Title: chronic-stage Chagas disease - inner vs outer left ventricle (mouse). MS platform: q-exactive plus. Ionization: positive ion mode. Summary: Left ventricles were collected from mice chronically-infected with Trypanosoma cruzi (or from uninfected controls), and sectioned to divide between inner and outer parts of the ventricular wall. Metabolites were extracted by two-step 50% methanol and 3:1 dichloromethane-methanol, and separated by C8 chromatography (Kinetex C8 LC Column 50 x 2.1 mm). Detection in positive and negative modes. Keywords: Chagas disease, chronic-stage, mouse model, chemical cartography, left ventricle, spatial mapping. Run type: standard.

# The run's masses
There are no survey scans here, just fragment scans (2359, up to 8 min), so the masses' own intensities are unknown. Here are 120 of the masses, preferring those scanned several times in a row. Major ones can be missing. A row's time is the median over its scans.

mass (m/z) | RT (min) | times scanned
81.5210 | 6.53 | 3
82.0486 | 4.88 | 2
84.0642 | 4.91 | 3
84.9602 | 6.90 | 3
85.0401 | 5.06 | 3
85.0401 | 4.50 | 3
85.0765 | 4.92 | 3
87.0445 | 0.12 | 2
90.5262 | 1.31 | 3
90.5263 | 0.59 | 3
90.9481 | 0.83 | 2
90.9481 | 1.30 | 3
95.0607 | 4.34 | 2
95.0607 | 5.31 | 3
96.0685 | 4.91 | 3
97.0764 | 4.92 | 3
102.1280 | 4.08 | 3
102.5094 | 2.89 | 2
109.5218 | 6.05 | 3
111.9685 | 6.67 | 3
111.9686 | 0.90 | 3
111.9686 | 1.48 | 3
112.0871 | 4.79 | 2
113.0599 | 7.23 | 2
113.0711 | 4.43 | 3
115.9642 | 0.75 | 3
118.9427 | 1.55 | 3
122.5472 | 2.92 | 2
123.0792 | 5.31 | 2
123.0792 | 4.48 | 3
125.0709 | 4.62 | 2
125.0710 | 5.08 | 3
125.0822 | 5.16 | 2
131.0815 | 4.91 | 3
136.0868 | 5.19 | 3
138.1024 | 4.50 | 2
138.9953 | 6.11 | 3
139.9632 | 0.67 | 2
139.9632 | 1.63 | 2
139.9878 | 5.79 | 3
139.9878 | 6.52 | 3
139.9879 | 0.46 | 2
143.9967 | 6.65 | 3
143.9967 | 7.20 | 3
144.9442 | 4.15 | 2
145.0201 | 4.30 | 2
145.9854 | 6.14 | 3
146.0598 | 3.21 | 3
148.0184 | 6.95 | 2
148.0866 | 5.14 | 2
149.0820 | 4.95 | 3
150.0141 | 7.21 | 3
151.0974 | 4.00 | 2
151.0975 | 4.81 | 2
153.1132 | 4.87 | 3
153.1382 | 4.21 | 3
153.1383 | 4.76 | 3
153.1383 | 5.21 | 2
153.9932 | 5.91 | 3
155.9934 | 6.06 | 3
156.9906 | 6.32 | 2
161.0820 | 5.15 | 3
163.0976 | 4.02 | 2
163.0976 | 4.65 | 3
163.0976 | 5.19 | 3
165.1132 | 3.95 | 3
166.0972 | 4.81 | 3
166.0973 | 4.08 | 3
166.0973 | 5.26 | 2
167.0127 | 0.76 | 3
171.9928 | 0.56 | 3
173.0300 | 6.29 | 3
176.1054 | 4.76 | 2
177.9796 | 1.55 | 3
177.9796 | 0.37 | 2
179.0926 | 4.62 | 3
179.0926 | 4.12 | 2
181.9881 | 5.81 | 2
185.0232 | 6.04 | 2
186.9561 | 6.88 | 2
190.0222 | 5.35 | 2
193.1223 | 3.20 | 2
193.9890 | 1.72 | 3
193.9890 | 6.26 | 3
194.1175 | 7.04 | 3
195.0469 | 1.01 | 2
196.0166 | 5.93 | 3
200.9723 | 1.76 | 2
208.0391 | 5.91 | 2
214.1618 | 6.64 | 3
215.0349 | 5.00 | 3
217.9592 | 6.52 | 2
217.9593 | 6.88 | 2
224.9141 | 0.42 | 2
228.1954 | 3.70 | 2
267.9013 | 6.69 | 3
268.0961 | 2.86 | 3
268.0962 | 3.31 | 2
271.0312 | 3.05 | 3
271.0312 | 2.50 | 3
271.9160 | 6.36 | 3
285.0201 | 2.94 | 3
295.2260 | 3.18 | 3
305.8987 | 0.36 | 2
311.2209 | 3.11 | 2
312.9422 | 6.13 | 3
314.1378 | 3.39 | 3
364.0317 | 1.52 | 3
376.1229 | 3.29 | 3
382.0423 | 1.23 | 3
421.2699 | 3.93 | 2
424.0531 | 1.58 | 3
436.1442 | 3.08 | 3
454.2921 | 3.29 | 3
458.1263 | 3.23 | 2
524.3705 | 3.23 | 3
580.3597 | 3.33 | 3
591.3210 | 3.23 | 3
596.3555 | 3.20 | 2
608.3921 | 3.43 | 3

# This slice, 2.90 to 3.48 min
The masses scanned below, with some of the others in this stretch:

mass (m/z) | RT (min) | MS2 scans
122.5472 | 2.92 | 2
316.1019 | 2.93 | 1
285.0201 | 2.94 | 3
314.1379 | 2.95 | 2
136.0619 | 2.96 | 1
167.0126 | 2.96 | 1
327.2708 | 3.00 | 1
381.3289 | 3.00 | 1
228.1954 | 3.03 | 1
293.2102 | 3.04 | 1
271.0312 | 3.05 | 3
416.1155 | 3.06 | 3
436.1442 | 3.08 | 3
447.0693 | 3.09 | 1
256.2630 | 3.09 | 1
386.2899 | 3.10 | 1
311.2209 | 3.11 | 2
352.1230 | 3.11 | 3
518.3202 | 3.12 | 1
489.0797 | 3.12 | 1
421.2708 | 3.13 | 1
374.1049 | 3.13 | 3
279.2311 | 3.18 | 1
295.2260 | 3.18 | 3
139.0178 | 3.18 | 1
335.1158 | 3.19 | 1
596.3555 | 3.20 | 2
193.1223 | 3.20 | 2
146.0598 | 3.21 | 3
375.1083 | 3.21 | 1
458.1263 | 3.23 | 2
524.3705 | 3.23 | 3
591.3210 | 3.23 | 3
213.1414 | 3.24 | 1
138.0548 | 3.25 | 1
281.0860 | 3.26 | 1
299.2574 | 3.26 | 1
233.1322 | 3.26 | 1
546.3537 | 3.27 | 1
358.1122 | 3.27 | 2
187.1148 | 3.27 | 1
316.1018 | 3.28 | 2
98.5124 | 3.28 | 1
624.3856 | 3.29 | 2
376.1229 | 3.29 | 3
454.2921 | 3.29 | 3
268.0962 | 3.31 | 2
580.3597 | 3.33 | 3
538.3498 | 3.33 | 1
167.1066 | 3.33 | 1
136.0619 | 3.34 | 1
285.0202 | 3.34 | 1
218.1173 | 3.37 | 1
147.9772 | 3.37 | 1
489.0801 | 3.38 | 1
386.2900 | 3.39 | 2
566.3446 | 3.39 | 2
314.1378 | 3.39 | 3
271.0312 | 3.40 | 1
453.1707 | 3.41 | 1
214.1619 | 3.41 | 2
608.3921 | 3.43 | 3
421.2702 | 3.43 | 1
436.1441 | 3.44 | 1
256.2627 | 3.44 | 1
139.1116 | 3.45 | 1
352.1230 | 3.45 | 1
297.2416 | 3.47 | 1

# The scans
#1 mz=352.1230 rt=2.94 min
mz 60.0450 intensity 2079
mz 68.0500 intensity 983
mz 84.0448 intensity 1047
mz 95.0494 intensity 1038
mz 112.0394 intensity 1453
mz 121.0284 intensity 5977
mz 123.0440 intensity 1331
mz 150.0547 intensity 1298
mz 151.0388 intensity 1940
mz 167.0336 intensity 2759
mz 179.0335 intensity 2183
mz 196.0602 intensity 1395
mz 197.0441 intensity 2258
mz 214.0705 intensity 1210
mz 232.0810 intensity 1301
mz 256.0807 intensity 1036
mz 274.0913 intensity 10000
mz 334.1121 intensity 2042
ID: Likely formula C13H21NO10 ([M+H]+, ion C13H22NO10+). Class: Organooxygen compounds.
Chance of each structure for C13H21NO10 [M+H]+: N-Acetyl-9-O-acetylneuraminic acid, CC(=O)NC1C(O)CC(O)(C(=O)O)OC1C(O)C(O)COC(C)=O (0.28) | CC(=O)NC1C(OC(C)=O)CC(O)(C(=O)O)OC1C(O)C(O)CO (0.12) | 7-O-Acetyl-N-acetylneuraminic acid, CC(=O)NC1C(O)CC(O)(C(=O)O)OC1C(OC(C)=O)C(O)CO (0.07) | CC(=O)NC1C(O)CC(OC(C)=O)(C(=O)O)OC1C(O)C(O)CO (0.04) | CC(=O)N(C(C)=O)C1C(O)CC(O)(C(=O)O)OC1C(O)C(O)CO (0.03) | none of these (0.46)
Annotated peaks: 60.0450 = C2H6NO+ | 68.0500 = C4H6N+ | 84.0448 = C4H6NO+ | 95.0494 = C6H7O+ | 112.0394 = C5H6NO2+ | 121.0284 = C7H5O2+ | 123.0440 = C7H7O2+ | 150.0547 = C8H8NO2+ | 151.0388 = C8H7O3+ | 167.0336 = C8H7O4+ | 179.0335 = C9H7O4+ | 214.0705 = C9H12NO5+ (C4H10O5 lost) | 232.0810 = C9H14NO6+ (C4H8O4 lost)

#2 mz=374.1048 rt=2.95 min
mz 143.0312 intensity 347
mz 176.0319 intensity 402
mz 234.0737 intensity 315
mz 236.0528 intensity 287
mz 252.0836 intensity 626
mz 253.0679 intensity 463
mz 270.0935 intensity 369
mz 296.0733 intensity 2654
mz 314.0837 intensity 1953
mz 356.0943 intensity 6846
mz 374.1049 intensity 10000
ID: Likely formula C13H21NO10 ([M+Na]+, ion C13H21NNaO10+).

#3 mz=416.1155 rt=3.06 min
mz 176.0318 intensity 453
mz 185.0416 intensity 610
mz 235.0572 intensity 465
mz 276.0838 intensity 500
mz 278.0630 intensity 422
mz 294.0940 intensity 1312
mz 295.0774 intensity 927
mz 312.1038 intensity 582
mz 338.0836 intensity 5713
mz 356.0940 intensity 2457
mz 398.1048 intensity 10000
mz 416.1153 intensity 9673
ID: Likely formula C15H23NO11 ([M+Na]+, ion C15H23NNaO11+).

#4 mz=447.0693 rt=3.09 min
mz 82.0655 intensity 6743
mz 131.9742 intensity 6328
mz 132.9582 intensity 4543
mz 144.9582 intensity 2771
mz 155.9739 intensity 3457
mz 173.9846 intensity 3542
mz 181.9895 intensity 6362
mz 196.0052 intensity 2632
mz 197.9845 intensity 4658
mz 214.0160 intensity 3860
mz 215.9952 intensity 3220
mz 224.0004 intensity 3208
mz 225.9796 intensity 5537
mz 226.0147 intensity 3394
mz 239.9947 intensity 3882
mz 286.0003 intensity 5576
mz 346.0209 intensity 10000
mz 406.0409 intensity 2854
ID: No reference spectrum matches. No formula scored well. Small ions: 82.0655 C5H8N+.

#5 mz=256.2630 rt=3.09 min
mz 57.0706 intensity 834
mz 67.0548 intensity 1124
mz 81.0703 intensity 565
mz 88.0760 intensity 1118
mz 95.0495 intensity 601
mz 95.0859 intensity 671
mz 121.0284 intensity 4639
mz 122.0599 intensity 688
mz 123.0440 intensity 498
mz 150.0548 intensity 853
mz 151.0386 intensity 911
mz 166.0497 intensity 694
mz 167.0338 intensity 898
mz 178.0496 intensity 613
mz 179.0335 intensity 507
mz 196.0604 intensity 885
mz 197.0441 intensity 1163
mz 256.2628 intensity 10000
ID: Ion formula C16H34NO+; adduct and structure open. This scan alone may not settle the call.

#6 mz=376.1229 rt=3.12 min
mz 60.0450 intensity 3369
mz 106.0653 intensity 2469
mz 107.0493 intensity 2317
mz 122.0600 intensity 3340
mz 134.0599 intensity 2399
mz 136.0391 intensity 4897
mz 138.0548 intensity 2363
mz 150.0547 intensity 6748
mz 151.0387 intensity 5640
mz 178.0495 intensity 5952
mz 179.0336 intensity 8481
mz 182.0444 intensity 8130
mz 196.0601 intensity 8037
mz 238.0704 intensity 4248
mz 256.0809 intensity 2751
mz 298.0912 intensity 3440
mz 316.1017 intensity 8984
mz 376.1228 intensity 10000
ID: Ion formula C15H22NO10+; adduct and structure open.
Chance of each structure: CC(=O)NC1C(O)CC(O)(C(=O)O)OC1C(OC(C)=O)C(O)COC(C)=O as [M+H-H2O]+ (0.10) | CC(=O)NC1C(OC(C)=O)CC2(O)OC1C(C(O)COC(C)=O)OC2=O as [M+H]+ (0.05) | CC(=O)NC1C(O)CC2(C(=O)O)OC(C(COC(C)=O)OC(C)=O)C1O2 as [M+H]+ (in silico) (0.04) | none of these (0.81)
Annotated peaks: 60.0450 = C2H6NO+ | 106.0653 = C7H8N+ | 107.0493 = C7H7O+ | 122.0600 = C7H8NO+ | 134.0599 = C8H8NO+ | 136.0391 = C7H6NO2+ | 138.0548 = C7H8NO2+ | 150.0547 = C8H8NO2+ | 151.0387 = C8H7O3+ | 178.0495 = C9H8NO3+ (C6H14O7 lost) | 179.0336 = C9H7O4+ (C6H15NO6 lost) | 182.0444 = C8H8NO4+ (C7H14O6 lost) | 196.0601 = C9H10NO4+ (C6H12O6 lost) | 238.0704 = C11H12NO5+ (C4H10O5 lost) | 256.0809 = C11H14NO6+ (C4H8O4 lost) | 376.1228 = C15H22NO10+ precursor

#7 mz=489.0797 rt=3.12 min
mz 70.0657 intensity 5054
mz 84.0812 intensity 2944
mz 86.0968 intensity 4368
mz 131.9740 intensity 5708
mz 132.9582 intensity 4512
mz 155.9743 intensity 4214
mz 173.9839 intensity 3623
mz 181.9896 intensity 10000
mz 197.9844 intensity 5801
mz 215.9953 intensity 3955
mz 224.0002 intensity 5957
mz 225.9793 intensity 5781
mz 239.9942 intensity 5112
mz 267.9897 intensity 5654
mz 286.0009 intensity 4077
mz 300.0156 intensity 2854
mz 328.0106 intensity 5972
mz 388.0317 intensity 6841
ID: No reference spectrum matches. No formula scored well. Mass differences fit C8H13NO5 to 286.0009. Small ions: 86.0968 C5H12N+, 84.0812 C5H10N+, 70.0657 C4H8N+.

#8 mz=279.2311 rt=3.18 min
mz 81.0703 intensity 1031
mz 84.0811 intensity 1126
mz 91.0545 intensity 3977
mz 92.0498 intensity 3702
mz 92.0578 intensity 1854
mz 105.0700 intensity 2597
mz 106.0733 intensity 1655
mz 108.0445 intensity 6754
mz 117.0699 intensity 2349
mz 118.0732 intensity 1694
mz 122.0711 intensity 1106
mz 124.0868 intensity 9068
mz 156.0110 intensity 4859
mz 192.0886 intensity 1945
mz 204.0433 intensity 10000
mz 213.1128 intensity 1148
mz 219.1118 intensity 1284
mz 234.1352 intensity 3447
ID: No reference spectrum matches. No formula scored well. Small ions: 105.0700 C8H9+, 91.0545 C7H7+, 81.0703 C6H9+.

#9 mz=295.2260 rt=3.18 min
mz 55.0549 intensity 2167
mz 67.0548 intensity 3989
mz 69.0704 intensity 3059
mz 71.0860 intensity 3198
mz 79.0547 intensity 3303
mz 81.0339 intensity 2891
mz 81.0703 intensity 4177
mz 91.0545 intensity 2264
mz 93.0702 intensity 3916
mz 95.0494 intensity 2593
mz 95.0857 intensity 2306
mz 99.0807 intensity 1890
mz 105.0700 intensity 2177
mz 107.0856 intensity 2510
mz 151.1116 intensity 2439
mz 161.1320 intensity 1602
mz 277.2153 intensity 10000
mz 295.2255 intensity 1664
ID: Ion formula C18H31O3+; adduct and structure open.
Annotated peaks: 55.0549 = C4H7+ | 67.0548 = C5H7+ | 69.0704 = C5H9+ | 71.0860 = C5H11+ | 79.0547 = C6H7+ | 81.0339 = C5H5O+ | 81.0703 = C6H9+ | 91.0545 = C7H7+ | 93.0702 = C7H9+ | 95.0494 = C6H7O+ | 95.0857 = C7H11+ | 99.0807 = C6H11O+ (C12H20O2 lost) | 105.0700 = C8H9+ (C10H22O3 lost) | 107.0856 = C8H11+ (C10H20O3 lost) | 151.1116 = C10H15O+ (C8H16O2 lost) | 161.1320 = C12H17+ (C6H14O3 lost) | 295.2255 = C18H31O3+ precursor

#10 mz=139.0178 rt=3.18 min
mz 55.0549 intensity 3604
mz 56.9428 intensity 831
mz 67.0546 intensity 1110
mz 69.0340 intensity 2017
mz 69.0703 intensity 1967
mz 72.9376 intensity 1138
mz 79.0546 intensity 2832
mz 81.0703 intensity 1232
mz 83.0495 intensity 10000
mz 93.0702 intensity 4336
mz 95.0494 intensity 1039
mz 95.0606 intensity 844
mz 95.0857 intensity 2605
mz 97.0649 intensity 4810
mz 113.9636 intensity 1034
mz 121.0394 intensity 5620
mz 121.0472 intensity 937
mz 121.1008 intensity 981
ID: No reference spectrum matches. No formula scored well.

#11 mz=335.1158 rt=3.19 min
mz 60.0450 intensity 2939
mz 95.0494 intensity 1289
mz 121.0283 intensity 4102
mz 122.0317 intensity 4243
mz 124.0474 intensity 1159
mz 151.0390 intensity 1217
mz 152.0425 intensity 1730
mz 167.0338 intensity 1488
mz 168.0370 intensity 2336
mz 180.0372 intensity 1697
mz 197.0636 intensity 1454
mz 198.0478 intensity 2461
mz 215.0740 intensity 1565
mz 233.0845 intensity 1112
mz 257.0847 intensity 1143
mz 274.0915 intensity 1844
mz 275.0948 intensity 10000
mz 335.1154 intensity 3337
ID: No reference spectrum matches. No formula scored well. Mass differences fit C2H4O2 to 275.0948. Small ions: 95.0494 C6H7O+, 60.0450 C2H6NO+.

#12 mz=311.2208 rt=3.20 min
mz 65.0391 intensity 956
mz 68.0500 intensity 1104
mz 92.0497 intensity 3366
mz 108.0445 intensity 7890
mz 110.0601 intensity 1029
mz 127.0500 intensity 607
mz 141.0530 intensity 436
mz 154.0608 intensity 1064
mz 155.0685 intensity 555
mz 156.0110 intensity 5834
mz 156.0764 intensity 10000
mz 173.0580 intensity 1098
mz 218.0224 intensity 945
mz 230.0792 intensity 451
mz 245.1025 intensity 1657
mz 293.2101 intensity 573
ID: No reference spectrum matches. No formula scored well. Small ions: 110.0601 C6H8NO+, 108.0445 C6H6NO+, 92.0497 C6H6N+, 68.0500 C4H6N+, 65.0391 C5H5+.

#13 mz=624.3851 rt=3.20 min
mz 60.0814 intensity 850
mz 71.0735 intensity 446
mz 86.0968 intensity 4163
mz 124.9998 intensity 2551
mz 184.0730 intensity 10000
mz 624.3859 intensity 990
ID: A weak lead: PC 22:1;O2, C30H58NO10P, [M+H]+.
Annotated peaks: 60.0814 = C3H10N+ | 86.0968 = C5H12N+ | 124.9998 = C2H6O4P+ | 184.0730 = C5H15NO4P+ | 624.3859 = C30H59NO10P+ precursor

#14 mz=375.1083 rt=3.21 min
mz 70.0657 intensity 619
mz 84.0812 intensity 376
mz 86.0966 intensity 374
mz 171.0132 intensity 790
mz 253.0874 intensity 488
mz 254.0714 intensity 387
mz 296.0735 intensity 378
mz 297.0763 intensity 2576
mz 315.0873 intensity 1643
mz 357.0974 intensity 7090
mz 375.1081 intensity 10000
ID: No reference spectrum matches. No formula scored well. Mass differences fit C2H4O2 to 315.0873. Small ions: 86.0966 C5H12N+, 84.0812 C5H10N+, 70.0657 C4H8N+.

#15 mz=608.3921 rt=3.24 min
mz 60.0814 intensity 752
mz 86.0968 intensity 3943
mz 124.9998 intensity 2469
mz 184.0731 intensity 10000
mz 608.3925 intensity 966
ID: A weak lead: PC 22:1;O, C30H58NO9P, [M+H]+.
Annotated peaks: 60.0814 = C3H10N+ | 86.0968 = C5H12N+ | 124.9998 = C2H6O4P+ | 184.0731 = C5H15NO4P+ | 608.3925 = C30H59NO9P+ precursor

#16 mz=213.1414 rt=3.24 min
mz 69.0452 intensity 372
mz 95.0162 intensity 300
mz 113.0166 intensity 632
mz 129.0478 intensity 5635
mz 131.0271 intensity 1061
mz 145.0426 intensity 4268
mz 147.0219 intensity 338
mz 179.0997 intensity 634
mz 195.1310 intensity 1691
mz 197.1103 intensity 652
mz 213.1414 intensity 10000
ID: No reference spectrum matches. No formula scored well. Mass differences fit H2O to 195.1310. Small ions: 69.0452 C3H5N2+.

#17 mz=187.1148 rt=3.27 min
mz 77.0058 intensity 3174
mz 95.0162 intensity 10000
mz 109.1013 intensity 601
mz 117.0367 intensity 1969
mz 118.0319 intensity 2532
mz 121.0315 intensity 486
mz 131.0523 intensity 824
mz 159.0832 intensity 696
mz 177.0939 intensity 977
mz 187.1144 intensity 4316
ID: Best ion formula, uncertain: C10H19OS+. The call may need more than this one scan. Some main peaks are unassigned, so the spectrum may be mixed.

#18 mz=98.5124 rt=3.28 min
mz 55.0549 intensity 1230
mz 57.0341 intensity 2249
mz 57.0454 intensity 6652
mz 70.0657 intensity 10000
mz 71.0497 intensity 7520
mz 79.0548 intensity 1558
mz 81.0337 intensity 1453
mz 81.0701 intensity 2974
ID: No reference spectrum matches. No formula scored well.

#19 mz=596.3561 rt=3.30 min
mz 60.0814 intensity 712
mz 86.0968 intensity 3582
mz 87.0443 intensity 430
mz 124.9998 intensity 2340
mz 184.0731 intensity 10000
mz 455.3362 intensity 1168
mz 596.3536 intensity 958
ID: Best ion formula, uncertain: C28H55NO10P+. Class: Glycerophospholipids.
Annotated peaks: 60.0814 = C3H10N+ | 86.0968 = C5H12N+ | 87.0443 = C4H7O2+ | 124.9998 = C2H6O4P+ | 184.0731 = C5H15NO4P+ | 455.3362 = C26H47O6+ (C2H8NO4P lost) | 596.3536 = C28H55NO10P+ precursor

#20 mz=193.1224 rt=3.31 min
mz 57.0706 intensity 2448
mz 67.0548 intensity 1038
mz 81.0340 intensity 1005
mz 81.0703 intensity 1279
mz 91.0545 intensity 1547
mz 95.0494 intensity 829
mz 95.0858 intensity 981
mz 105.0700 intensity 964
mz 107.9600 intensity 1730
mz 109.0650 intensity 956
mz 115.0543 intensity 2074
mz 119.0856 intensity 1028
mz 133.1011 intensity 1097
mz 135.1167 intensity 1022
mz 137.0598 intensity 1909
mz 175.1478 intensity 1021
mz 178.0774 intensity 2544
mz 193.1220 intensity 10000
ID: Ion formula C12H17O2+; adduct and structure open.
Annotated peaks: 57.0706 = C4H9+ (C8H8O2 lost) | 67.0548 = C5H7+ (C7H10O2 lost) | 81.0340 = C5H5O+ (C7H12O lost) | 81.0703 = C6H9+ (C6H8O2 lost) | 91.0545 = C7H7+ (C5H10O2 lost) | 95.0494 = C6H7O+ (C6H10O lost) | 95.0858 = C7H11+ (C5H6O2 lost) | 105.0700 = C8H9+ (C4H8O2 lost) | 109.0650 = C7H9O+ (C5H8O lost) | 115.0543 = C9H7+ | 119.0856 = C9H11+ (C3H6O2 lost) | 133.1011 = C10H13+ (C2H4O2 lost) | 135.1167 = C10H15+ (C2H2O2 lost) | 137.0598 = C8H9O2+ (C4H8 lost) | 193.1220 = C12H17O2+ precursor

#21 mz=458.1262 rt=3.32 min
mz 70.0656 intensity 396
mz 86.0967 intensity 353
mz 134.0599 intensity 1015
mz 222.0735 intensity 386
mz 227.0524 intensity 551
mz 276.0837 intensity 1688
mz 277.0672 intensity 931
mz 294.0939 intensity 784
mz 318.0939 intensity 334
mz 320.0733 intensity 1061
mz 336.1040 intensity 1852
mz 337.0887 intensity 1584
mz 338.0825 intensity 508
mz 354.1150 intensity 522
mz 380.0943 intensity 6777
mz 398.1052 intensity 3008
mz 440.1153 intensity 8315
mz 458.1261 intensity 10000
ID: Likely formula C17H25NO12 ([M+Na]+, ion C17H25NNaO12+).
Chance of each structure for C17H25NO12 [M+Na]+: CC(=O)NC1C(OC(C)=O)CC(O)(C(=O)O)OC1C(O)C(COC(C)=O)OC(C)=O (0.11) | CC(=O)NC1C(OC(C)=O)CC(O)(C(=O)O)OC1C(OC(C)=O)C(O)COC(C)=O (0.07) | CC(=O)NC1C(O)CC(O)(C(=O)O)OC1C(OC(C)=O)C(COC(C)=O)OC(C)=O (0.06) | none of these (0.76)
Annotated peaks: 70.0656 = C4H8N+ | 86.0967 = C5H12N+ | 134.0599 = C8H8NO+ | 222.0735 = C9H13NNaO4+ | 227.0524 = C8H12NaO6+ | 276.0837 = C12H15NNaO5+ (C5H10O7 lost) | 320.0733 = C12H16O10+• | 337.0887 = C14H18NaO8+ (C3H7NO4 lost) | 380.0943 = C14H20O12+• | 398.1052 = C15H21NNaO10+ (C2H4O2 lost) | 458.1261 = C17H25NNaO12+ precursor

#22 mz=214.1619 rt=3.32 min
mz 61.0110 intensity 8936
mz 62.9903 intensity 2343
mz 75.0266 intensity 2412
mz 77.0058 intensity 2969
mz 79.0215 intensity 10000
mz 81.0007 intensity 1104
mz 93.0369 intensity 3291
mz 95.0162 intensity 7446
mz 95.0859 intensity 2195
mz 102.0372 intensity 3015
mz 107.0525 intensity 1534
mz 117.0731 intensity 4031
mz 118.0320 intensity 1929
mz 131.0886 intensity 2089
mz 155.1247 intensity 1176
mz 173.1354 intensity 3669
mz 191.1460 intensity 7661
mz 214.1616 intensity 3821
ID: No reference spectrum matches. No formula scored well. Small ions: 95.0859 C7H11+.

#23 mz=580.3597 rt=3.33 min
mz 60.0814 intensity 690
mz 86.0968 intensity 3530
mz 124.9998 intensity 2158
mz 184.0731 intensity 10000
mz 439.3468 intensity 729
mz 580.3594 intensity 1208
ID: Best ion formula, uncertain: C28H55NO9P+. Class: Glycerophospholipids.
Annotated peaks: 60.0814 = C3H10N+ | 86.0968 = C5H12N+ | 124.9998 = C2H6O4P+ | 184.0731 = C5H15NO4P+ | 580.3594 = C28H55NO9P+ precursor

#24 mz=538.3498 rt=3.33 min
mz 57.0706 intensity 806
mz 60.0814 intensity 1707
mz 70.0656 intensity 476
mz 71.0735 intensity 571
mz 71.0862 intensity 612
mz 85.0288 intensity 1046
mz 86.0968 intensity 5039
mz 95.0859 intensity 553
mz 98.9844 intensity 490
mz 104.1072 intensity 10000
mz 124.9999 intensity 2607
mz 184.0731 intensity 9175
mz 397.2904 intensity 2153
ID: Likely the lipid LPC 18:1;O (C26H52NO8P, [M+H]+).
Annotated peaks: 57.0706 = C4H9+ | 60.0814 = C3H10N+ | 70.0656 = C4H8N+ | 71.0862 = C5H11+ | 85.0288 = C4H5O2+ | 86.0968 = C5H12N+ | 95.0859 = C7H11+ | 98.9844 = H4O4P+ | 104.1072 = C5H14NO+ | 124.9999 = C2H6O4P+ | 184.0731 = C5H15NO4P+

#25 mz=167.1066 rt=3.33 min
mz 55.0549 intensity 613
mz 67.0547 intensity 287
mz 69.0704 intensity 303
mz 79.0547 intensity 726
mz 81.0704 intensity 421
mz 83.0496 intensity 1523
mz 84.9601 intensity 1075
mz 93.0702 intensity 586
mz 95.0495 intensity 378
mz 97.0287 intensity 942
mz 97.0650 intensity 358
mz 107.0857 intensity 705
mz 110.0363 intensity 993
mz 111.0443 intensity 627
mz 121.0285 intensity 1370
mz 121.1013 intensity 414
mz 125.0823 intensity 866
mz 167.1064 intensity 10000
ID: [M+H]+ of C10H14O2, probably 6-Pentyl-2H-pyran-2-one, CCCCCc1cccc(=O)o1.
Chance of each structure for C10H14O2 [M+H]+: 6-Pentyl-2H-pyran-2-one, CCCCCc1cccc(=O)o1 (0.80) | none of these (0.20)
Annotated peaks: 55.0549 = C4H7+ (C6H8O2 lost) | 67.0547 = C5H7+ (C5H8O2 lost) | 69.0704 = C5H9+ (C5H6O2 lost) | 79.0547 = C6H7+ (C4H8O2 lost) | 81.0704 = C6H9+ (C4H6O2 lost) | 83.0496 = C5H7O+ (C5H8O lost) | 93.0702 = C7H9+ (C3H6O2 lost) | 95.0495 = C6H7O+ (C4H8O lost) | 97.0287 = C5H5O2+ from *c1cccc(=O)o1 | 97.0650 = C6H9O+ (C4H6O lost) | 107.0857 = C8H11+ (C2H4O2 lost) | 110.0363 = C6H6O2+• | 111.0443 = C6H7O2+ from *Cc1cccc(=O)o1 | 121.1013 = C9H13+ (CH2O2 lost) | 167.1064 = C10H15O2+ precursor

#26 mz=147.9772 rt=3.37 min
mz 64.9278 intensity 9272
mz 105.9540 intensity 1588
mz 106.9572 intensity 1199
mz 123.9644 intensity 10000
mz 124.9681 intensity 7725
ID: Likely inorganic or metal-containing ion.

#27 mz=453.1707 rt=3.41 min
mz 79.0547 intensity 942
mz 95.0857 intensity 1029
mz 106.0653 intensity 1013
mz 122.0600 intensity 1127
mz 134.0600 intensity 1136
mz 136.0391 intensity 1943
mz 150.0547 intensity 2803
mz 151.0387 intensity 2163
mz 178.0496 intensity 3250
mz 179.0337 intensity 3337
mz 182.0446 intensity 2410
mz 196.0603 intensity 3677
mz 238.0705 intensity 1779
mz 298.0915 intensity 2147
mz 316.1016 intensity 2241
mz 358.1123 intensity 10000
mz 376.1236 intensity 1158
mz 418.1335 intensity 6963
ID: Best ion formula, uncertain: C17H29N2O12+. This ion alone may not settle the call.
Annotated peaks: 79.0547 = C6H7+ | 95.0857 = C7H11+ | 106.0653 = C7H8N+ | 122.0600 = C7H8NO+ | 134.0600 = C8H8NO+ | 136.0391 = C7H6NO2+ | 150.0547 = C8H8NO2+ | 151.0387 = C8H7O3+ | 178.0496 = C9H8NO3+ | 179.0337 = C9H7O4+ | 182.0446 = C8H8NO4+ | 196.0603 = C9H10NO4+ | 238.0705 = C11H12NO5+ | 376.1236 = C15H22NO10+ (C2H7NO2 lost) | 418.1335 = C17H24NO11+ (H2O + NH3 lost)

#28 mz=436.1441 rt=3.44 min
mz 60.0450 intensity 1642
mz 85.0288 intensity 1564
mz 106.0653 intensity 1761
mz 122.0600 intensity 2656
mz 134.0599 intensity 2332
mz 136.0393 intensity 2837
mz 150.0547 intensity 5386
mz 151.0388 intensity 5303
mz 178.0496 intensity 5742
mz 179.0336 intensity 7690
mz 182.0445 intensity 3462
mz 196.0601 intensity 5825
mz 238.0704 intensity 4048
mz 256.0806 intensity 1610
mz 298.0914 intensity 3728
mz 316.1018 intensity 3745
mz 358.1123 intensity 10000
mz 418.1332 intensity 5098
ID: Likely formula C17H25NO12 ([M+H]+, ion C17H26NO12+).
Chance of each structure for C17H25NO12 [M+H]+: CC(=O)NC1C(O)CC(O)(C(=O)O)OC1C(OC(C)=O)C(COC(C)=O)OC(C)=O (0.46) | CC(=O)NC1C(OC(C)=O)CC(O)(C(=O)O)OC1C(OC(C)=O)C(O)COC(C)=O (0.22) | CC(=O)NC1C(OC(C)=O)CC(O)(C(=O)O)OC1C(O)C(COC(C)=O)OC(C)=O (0.06) | none of these (0.26)
Annotated peaks: 60.0450 = C2H6NO+ | 85.0288 = C4H5O2+ | 106.0653 = C7H8N+ | 122.0600 = C7H8NO+ | 134.0599 = C8H8NO+ | 136.0393 = C7H6NO2+ | 150.0547 = C8H8NO2+ | 151.0388 = C8H7O3+ | 178.0496 = C9H8NO3+ | 179.0336 = C9H7O4+ | 182.0445 = C8H8NO4+ | 196.0601 = C9H10NO4+ | 238.0704 = C11H12NO5+ (C6H14O7 lost)

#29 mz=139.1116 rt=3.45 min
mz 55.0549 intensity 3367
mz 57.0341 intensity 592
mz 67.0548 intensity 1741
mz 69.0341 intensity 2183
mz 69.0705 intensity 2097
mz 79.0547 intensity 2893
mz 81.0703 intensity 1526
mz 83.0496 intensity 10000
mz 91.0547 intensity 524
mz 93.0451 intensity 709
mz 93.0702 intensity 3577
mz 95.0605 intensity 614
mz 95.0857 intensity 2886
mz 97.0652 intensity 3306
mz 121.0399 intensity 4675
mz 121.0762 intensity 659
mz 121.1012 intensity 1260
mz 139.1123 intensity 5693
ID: Likely formula C9H14O ([M+H]+, ion C9H15O+).
Chance of each structure for C9H14O [M+H]+: 2,4-Nonadienal, CCCCC=CC=CC=O (0.42) | 2-pentylfuran, CCCCCc1ccco1 (0.09) | none of these (0.49)
Annotated peaks: 55.0549 = C4H7+ (C5H8O lost) | 57.0341 = C3H5O+ (C6H10 lost) | 67.0548 = C5H7+ (C4H8O lost) | 69.0341 = C4H5O+ (C5H10 lost) | 69.0705 = C5H9+ (C4H6O lost) | 79.0547 = C6H7+ (C3H8O lost) | 81.0703 = C6H9+ (C3H6O lost) | 83.0496 = C5H7O+ (C4H8 lost) | 91.0547 = C7H7+ | 93.0702 = C7H9+ (C2H6O lost) | 95.0857 = C7H11+ (C2H4O lost) | 97.0652 = C6H9O+ (C3H6 lost) | 121.1012 = C9H13+ (H2O lost) | 139.1123 = C9H15O+ precursor

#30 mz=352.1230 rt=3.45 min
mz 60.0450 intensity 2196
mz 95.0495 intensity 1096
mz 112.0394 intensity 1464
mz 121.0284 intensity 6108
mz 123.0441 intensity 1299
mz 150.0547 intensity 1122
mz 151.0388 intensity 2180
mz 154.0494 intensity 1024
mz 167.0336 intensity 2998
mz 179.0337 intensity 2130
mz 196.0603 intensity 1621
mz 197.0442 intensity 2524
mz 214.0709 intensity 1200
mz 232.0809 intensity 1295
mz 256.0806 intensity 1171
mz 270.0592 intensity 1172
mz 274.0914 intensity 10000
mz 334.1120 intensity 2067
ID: Likely formula C13H21NO10 ([M+H]+, ion C13H22NO10+). Class: Organooxygen compounds.
Chance of each structure for C13H21NO10 [M+H]+: N-Acetyl-9-O-acetylneuraminic acid, CC(=O)NC1C(O)CC(O)(C(=O)O)OC1C(O)C(O)COC(C)=O (0.28) | CC(=O)NC1C(OC(C)=O)CC(O)(C(=O)O)OC1C(O)C(O)CO (0.12) | 7-O-Acetyl-N-acetylneuraminic acid, CC(=O)NC1C(O)CC(O)(C(=O)O)OC1C(OC(C)=O)C(O)CO (0.07) | CC(=O)NC1C(O)CC(OC(C)=O)(C(=O)O)OC1C(O)C(O)CO (0.04) | CC(=O)N(C(C)=O)C1C(O)CC(O)(C(=O)O)OC1C(O)C(O)CO (0.03) | none of these (0.46)
Annotated peaks: 60.0450 = C2H6NO+ | 95.0495 = C6H7O+ | 112.0394 = C5H6NO2+ | 121.0284 = C7H5O2+ | 123.0441 = C7H7O2+ | 150.0547 = C8H8NO2+ | 151.0388 = C8H7O3+ | 154.0494 = C7H8NO3+ (C6H14O7 lost) | 167.0336 = C8H7O4+ | 179.0337 = C9H7O4+ | 214.0709 = C9H12NO5+ (C4H10O5 lost) | 232.0809 = C9H14NO6+ (C4H8O4 lost)

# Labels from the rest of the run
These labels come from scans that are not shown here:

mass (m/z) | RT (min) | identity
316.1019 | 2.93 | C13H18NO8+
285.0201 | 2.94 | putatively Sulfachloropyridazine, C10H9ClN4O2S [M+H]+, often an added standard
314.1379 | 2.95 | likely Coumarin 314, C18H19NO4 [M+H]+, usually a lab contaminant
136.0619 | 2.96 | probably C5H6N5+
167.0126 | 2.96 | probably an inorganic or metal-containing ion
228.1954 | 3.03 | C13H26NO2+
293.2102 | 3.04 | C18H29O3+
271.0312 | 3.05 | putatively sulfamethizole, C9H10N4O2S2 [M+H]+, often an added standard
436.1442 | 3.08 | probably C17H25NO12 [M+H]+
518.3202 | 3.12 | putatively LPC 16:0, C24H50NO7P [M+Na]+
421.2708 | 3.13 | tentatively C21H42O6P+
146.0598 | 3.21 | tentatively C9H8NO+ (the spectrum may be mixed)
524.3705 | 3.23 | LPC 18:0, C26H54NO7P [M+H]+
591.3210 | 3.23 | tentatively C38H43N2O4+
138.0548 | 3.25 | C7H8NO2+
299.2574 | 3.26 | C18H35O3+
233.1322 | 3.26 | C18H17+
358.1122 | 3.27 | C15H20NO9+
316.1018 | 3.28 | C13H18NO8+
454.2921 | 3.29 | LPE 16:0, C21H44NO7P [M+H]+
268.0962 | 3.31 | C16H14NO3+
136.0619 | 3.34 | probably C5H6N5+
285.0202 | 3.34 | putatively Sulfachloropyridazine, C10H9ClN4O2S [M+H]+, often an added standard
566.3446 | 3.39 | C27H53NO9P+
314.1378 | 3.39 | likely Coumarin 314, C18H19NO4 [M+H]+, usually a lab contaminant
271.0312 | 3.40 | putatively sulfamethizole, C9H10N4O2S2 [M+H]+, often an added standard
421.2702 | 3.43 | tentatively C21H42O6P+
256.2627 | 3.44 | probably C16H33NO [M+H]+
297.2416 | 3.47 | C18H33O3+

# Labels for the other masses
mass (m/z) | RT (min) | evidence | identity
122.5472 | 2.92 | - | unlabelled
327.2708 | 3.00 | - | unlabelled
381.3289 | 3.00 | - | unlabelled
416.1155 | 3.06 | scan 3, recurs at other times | probably C15H23NO11 [M+Na]+ (perhaps background, or a peak's tail)
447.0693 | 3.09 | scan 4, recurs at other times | unlabelled (perhaps background, or a peak's tail)
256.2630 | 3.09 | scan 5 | probably C16H34NO+
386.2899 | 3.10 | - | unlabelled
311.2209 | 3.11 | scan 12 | unlabelled
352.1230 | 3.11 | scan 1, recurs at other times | probably C13H21NO10 [M+H]+ (perhaps background, or a peak's tail)
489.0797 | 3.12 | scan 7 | unlabelled
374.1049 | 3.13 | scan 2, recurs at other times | probably C13H21NO10 [M+Na]+ (perhaps background, or a peak's tail)
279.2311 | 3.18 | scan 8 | unlabelled
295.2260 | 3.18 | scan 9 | C18H31O3+
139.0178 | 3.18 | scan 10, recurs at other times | unlabelled (perhaps background, or a peak's tail)
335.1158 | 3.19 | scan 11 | unlabelled
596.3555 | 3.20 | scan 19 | tentatively C28H55NO10P+
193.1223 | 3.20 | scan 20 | C12H17O2+
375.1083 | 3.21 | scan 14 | unlabelled
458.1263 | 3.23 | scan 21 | probably C17H25NO12 [M+Na]+
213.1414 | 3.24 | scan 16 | unlabelled
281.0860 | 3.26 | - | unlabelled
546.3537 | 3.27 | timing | probably [M+Na]+ of the molecule that gives 524.3705 (LPC 18:0)
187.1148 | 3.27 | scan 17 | tentatively C10H19OS+ (the spectrum may be mixed)
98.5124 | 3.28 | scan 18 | unlabelled
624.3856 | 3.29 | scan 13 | tentatively PC 22:1;O2, C30H58NO10P [M+H]+
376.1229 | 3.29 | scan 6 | C15H22NO10+
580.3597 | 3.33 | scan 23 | tentatively C28H55NO9P+
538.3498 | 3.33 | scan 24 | likely LPC 18:1;O, C26H52NO8P [M+H]+
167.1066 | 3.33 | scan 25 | likely 6-Pentyl-2H-pyran-2-one, C10H14O2 [M+H]+
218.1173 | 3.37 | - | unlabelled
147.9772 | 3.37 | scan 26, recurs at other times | probably an inorganic or metal-containing ion (perhaps background, or a peak's tail)
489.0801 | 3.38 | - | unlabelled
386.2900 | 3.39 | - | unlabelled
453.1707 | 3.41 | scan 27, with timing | probably [M+NH4]+ of the molecule that gives 436.1441 (C17H25NO12)
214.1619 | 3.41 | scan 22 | unlabelled
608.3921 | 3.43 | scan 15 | tentatively PC 22:1;O, C30H58NO9P [M+H]+
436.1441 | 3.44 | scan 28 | probably C17H25NO12 [M+H]+
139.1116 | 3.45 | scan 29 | probably C9H14O [M+H]+
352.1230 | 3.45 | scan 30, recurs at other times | probably C13H21NO10 [M+H]+ (perhaps background, or a peak's tail)

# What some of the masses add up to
- At 3.23 min, 2 masses probably come from one molecule, LPC 18:0 (C26H54NO7P): 524.3705 [M+H]+ and 546.3537 [M+Na]+.
- At 3.44 min, 2 masses probably come from one molecule, C17H25NO12: 436.1441 [M+H]+ and 453.1707 [M+NH4]+.